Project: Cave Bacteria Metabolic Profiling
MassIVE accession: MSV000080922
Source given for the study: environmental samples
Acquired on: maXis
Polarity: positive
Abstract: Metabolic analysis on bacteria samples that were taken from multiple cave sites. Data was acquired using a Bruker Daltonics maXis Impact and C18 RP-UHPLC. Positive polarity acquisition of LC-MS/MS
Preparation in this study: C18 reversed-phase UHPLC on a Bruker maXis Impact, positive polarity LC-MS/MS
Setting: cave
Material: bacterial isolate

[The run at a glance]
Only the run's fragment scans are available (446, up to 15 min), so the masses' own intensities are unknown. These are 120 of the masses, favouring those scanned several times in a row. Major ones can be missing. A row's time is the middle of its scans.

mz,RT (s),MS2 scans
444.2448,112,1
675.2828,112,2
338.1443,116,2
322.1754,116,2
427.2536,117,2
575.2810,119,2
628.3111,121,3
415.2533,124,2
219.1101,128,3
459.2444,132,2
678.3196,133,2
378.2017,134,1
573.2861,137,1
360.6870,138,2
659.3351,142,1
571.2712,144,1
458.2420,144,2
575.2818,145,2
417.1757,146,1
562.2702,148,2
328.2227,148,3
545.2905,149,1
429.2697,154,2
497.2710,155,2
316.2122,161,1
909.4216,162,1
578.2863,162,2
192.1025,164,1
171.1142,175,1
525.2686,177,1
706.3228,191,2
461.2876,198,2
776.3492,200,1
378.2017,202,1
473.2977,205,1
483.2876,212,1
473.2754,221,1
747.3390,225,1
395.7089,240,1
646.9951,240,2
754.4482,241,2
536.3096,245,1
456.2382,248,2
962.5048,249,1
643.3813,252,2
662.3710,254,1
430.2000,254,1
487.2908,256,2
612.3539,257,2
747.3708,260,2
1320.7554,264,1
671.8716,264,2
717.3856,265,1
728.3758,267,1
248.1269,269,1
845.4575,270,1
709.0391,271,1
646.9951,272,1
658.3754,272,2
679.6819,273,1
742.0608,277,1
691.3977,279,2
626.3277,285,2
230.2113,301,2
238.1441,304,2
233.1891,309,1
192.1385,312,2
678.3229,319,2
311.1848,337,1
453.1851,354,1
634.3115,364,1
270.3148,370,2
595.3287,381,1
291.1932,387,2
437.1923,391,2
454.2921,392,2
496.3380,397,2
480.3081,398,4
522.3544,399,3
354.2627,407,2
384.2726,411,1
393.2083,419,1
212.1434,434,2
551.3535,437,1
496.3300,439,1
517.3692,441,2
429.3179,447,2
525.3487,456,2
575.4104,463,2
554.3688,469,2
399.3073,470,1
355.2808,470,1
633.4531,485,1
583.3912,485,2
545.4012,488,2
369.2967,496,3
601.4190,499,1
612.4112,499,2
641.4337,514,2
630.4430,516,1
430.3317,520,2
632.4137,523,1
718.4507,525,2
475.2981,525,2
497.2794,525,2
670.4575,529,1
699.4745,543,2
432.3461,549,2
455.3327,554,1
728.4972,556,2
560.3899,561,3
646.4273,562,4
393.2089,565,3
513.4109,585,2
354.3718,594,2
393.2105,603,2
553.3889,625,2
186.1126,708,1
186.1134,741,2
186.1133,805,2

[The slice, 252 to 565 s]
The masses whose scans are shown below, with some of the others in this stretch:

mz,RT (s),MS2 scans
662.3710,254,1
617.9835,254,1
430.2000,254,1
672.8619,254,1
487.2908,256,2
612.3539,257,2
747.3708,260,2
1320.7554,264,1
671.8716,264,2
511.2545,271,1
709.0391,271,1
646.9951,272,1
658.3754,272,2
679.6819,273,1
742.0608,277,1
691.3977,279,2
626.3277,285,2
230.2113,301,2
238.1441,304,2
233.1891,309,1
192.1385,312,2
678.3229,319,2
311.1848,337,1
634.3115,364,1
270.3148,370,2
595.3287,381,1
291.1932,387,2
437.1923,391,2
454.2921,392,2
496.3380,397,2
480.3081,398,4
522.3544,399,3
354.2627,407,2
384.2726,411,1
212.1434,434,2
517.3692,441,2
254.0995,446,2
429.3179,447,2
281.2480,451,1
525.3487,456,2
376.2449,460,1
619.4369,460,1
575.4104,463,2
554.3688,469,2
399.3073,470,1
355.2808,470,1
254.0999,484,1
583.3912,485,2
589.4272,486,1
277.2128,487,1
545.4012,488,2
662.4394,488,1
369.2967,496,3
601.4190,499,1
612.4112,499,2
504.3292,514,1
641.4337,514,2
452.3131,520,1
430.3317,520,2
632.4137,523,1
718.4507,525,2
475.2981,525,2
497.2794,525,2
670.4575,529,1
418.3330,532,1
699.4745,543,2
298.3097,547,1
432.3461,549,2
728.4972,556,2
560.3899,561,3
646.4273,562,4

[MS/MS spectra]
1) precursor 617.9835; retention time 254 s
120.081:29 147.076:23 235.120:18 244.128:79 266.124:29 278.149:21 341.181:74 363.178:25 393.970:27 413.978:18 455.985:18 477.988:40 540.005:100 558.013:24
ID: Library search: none. No formula scored well.

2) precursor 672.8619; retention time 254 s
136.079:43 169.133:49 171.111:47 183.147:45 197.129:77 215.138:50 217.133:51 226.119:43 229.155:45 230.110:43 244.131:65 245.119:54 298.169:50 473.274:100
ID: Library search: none. No formula scored well.

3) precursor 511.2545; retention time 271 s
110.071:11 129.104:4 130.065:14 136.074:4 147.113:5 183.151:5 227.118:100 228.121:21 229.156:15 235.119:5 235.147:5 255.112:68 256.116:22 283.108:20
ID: C27H35N4O6+; most likely C27H34N4O6 as [M+H]+. No structure assigned. This scan alone may not settle the call.
Annotated peaks: 110.071 = C5H8N3+; 129.104 = C6H13N2O+; 130.065 = C9H8N+; 147.113 = C6H15N2O2+; 183.151 = C10H19N2O+; 227.118 = C14H15N2O+; 229.156 = C11H21N2O3+; 283.108 = C16H15N2O3+

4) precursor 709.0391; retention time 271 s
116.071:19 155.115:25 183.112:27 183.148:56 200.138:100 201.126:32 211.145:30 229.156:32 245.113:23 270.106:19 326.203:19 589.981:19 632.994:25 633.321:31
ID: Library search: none. No formula scored well. Fragments with one fitting formula: 116.071 C5H10NO2+.

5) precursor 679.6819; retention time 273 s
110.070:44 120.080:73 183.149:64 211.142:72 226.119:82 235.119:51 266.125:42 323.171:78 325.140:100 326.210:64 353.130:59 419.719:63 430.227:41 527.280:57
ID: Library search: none. No formula scored well.

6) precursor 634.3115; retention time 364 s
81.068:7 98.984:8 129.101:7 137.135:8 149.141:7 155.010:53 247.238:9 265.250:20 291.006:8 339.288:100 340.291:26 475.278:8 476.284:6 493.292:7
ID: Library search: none. No formula scored well. Fragments with one fitting formula: 149.141 C5H17N4O+.

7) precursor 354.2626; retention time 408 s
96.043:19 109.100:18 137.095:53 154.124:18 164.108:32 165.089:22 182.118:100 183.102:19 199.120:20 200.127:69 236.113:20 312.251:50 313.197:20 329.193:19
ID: Best ion formula, uncertain: C20H36NO4+.
Annotated peaks: 96.043 = C5H6NO+; 109.100 = C8H13+; 137.095 = C9H13O+; 154.124 = C9H16NO+; 164.108 = C10H14NO+; 182.118 = C10H16NO2+; 183.102 = C10H15O3+; 200.127 = C10H18NO3+; 312.251 = C18H34NO3+ loss of C2H2O

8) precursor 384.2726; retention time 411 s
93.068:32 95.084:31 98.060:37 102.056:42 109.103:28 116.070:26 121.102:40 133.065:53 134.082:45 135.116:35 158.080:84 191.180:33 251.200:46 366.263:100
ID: Best ion formula, uncertain: C21H38NO5+.
Annotated peaks: 95.084 = C7H11+; 98.060 = C5H8NO+; 102.056 = C4H8NO2+; 109.103 = C8H13+; 116.070 = C5H10NO2+; 121.102 = C9H13+; 133.065 = C9H9O+; 134.082 = C5H12NO3+; 135.116 = C10H15+; 158.080 = C7H12NO3+; 191.180 = C14H23+; 251.200 = C16H27O2+; 366.263 = C21H36NO4+ loss of H2O

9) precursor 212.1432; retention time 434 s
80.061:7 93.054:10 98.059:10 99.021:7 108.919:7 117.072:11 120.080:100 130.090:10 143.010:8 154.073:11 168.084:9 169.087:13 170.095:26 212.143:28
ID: C15H18N+; most likely C15H17N as [M+H]+. No structure assigned.
Annotated peaks: 120.080 = C8H10N+ loss of C7H8; 212.143 = C15H18N+ (precursor)

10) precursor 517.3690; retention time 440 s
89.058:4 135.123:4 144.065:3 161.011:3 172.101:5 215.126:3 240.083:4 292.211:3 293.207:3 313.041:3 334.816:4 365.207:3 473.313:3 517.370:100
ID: Best ion formula, uncertain: C26H54NaO8+. This ion alone may not settle the call.

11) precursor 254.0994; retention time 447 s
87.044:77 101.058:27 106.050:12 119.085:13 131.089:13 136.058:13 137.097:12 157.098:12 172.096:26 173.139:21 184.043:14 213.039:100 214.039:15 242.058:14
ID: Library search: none. No formula scored well. Fragments with one fitting formula: 87.044 C4H7O2+.

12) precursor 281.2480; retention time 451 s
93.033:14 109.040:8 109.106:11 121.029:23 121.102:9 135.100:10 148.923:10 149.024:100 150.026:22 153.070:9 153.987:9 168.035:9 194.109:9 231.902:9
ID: Best ion formula, uncertain: C18H33O2+. This scan alone may not settle the call. Much of the strong signal is not assigned to this ion.

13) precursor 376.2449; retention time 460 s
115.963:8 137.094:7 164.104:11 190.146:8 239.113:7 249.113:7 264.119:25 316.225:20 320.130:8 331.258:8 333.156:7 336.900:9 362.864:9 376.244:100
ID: Best ion formula, uncertain: C22H34NO4+. This scan alone may not settle the call.

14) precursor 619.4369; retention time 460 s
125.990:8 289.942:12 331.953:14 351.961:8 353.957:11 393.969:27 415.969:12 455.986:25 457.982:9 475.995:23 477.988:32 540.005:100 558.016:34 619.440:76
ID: Best ion formula, uncertain: C31H64NaO10+. This ion alone may not settle the call. Much of the strong signal is not assigned to this ion.

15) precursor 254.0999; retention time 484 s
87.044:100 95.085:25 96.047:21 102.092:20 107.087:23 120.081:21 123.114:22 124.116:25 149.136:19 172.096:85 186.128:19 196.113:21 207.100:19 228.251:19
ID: Best ion formula, uncertain: C10H17NNaO5+.

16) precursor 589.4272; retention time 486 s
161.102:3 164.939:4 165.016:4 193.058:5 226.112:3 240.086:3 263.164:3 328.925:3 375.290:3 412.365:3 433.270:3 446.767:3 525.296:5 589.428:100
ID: Best ion formula, uncertain: C30H62NaO9+. This ion alone may not settle the call.

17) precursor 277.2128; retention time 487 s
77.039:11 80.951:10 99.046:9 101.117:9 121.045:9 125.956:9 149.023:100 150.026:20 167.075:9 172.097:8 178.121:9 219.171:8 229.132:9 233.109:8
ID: Ion formula C16H30NaO2+; adduct and structure open. This ion alone may not settle the call. Much of the strong signal is not assigned to this ion.

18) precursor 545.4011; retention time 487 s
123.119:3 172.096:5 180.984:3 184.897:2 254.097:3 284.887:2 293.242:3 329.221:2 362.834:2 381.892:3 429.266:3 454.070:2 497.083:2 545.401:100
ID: Best ion formula, uncertain: C28H58NaO8+. This ion alone may not settle the call.

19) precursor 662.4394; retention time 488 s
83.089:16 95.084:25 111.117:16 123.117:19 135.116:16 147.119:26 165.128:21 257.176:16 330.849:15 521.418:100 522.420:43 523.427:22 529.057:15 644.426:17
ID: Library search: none. Ranked ion formulas (unconfirmed): C34H65NO9P+ 0.86; C36H60N3O8+ 0.11. If right, neutral C34H64NO9P, [M+H]+. Assuming C34H65NO9P+: peaks explained: 644.426 C34H63NO8P+, 523.427 C32H60O3P+, 257.176 C14H25O4+, 165.128 C11H17O+, 147.119 C11H15+, 135.116 C10H15+, 123.117 C9H15+, 111.117 C8H15+, 95.084 C7H11+. Losses from the precursor: H2O to 644.426, C2H8NO4P to 521.418.

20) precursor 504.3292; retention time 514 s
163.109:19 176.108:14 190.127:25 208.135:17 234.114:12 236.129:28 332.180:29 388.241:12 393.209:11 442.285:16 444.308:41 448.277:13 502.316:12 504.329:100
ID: C27H47NNaO6+; most likely C27H47NO6 as [M+Na]+. No structure assigned. This scan alone may not settle the call.
Annotated peaks: 163.109 = C9H16NaO+; 176.108 = C11H14NO+; 208.135 = C12H18NO2+; 234.114 = C13H16NO3+; 236.129 = C13H18NO3+; 332.180 = C17H27NNaO4+; 444.308 = C25H43NNaO4+ loss of C2H4O2; 504.329 = C27H47NNaO6+ (precursor)

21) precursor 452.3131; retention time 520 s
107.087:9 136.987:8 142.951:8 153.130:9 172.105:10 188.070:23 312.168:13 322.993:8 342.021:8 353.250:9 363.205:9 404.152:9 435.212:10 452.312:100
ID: Ion formula C27H43NNaO3+; adduct and structure open. This ion alone may not settle the call.

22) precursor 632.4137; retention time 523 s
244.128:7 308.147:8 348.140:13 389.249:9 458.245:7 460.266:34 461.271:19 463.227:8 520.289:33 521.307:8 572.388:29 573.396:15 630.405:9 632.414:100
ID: Best ion formula, uncertain: C34H59NNaO8+. This scan alone may not settle the call.
Annotated peaks: 348.140 = C16H23NNaO6+; 460.266 = C24H39NNaO6+; 463.227 = C23H36NaO8+; 520.289 = C26H43NNaO8+; 572.388 = C32H55NNaO6+ loss of C2H4O2; 632.414 = C34H59NNaO8+ (precursor)

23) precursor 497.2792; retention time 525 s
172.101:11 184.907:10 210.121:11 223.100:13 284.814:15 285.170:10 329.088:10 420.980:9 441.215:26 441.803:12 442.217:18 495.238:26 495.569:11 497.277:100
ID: Best ion formula, uncertain: C28H43NaO4P+. This ion alone may not settle the call.

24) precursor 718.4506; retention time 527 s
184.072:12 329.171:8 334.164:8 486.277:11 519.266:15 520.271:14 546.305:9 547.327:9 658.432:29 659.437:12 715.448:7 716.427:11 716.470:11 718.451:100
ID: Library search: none. No formula scored well. Losses from the precursor: C2H4O2 to 658.432.

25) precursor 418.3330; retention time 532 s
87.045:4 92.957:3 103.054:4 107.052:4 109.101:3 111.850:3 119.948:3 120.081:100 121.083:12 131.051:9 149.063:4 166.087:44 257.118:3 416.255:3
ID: [M+H]+ of C26H43NO3; a weak lead is Phe-C17:0, CCCCCCCCCCCCCCCCC(=O)NC(Cc1ccccc1)C(=O)O or something close to it. The candidate was generated in silico. Class: Carboxylic acids and derivatives.
Annotated peaks: 103.054 = C8H7+; 120.081 = C8H10N+; 131.051 = C9H7O+; 166.087 = C9H12NO2+

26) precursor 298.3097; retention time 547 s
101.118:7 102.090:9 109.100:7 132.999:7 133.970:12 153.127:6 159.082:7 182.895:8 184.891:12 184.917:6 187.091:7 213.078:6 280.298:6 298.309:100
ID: Best ion formula, uncertain: C19H40NO+.

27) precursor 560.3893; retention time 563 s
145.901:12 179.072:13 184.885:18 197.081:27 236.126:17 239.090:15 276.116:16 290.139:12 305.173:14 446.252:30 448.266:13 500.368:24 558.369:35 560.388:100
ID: Best ion formula, uncertain: C31H55NNaO6+. This scan alone may not settle the call.
Annotated peaks: 179.072 = C10H11O3+; 197.081 = C10H13O4+; 446.252 = C23H37NNaO6+; 448.266 = C23H39NNaO6+; 500.368 = C29H51NNaO4+ loss of C2H4O2; 560.388 = C31H55NNaO6+ (precursor)

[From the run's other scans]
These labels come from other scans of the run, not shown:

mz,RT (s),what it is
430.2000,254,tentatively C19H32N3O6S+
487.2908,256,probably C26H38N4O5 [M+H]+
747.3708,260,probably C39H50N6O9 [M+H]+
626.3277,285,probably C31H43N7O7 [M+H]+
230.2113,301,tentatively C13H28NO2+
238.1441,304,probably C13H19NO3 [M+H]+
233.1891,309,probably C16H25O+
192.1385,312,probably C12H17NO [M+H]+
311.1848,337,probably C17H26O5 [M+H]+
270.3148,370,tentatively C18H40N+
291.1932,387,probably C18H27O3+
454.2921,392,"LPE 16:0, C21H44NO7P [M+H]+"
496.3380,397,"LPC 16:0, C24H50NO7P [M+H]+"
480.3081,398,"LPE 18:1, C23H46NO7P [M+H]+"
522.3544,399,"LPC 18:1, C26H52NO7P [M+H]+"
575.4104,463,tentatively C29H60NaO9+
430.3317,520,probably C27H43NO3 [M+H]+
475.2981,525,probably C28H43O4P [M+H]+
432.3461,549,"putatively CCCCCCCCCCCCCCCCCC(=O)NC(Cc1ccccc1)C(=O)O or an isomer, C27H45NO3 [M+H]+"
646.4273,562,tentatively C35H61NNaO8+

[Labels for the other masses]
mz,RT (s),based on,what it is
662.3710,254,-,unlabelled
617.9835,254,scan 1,unlabelled
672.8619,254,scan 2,unlabelled
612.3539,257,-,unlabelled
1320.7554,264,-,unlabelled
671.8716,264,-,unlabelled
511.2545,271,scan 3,probably C27H34N4O6 [M+H]+
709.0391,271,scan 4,unlabelled
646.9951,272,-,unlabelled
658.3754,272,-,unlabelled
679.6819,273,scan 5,unlabelled
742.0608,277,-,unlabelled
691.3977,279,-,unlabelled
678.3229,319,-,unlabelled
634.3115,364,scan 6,unlabelled
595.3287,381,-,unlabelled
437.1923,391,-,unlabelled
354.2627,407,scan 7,tentatively C20H36NO4+
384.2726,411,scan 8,tentatively C21H38NO5+
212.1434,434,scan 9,probably C15H17N [M+H]+
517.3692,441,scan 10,tentatively C26H54NaO8+
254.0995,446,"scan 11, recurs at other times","unlabelled (perhaps background, or a peak's tail)"
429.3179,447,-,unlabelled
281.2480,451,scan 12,tentatively C18H33O2+ (the spectrum may be mixed)
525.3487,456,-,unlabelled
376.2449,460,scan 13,tentatively C22H34NO4+
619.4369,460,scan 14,tentatively C31H64NaO10+ (the spectrum may be mixed)
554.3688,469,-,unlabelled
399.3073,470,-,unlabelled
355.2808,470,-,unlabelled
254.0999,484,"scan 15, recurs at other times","tentatively C10H17NNaO5+ (perhaps background, or a peak's tail)"
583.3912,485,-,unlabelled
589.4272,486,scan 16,tentatively C30H62NaO9+
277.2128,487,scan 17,probably C16H30NaO2+ (the spectrum may be mixed)
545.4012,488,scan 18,tentatively C28H58NaO8+
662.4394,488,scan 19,unlabelled
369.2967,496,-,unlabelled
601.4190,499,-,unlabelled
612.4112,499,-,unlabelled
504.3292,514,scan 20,probably C27H47NO6 [M+Na]+
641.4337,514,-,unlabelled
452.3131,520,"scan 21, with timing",probably [M+Na]+ of the molecule that gives 430.3317 (C27H43NO3)
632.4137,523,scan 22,tentatively C34H59NNaO8+
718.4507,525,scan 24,unlabelled
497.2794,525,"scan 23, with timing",probably [M+Na]+ of the molecule that gives 475.2981 (C28H43O4P)
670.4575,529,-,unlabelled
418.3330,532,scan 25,"tentatively Phe-C17:0 or an isomer, C26H43NO3 [M+H]+"
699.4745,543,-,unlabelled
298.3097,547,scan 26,tentatively C19H40NO+
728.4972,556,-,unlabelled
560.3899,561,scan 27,tentatively C31H55NNaO6+

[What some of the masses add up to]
- At 520 s, 2 masses probably come from one molecule, C27H43NO3: 430.3317 [M+H]+ and 452.3131 [M+Na]+.
- At 525 s, 2 masses probably come from one molecule, C28H43O4P: 475.2981 [M+H]+ and 497.2794 [M+Na]+.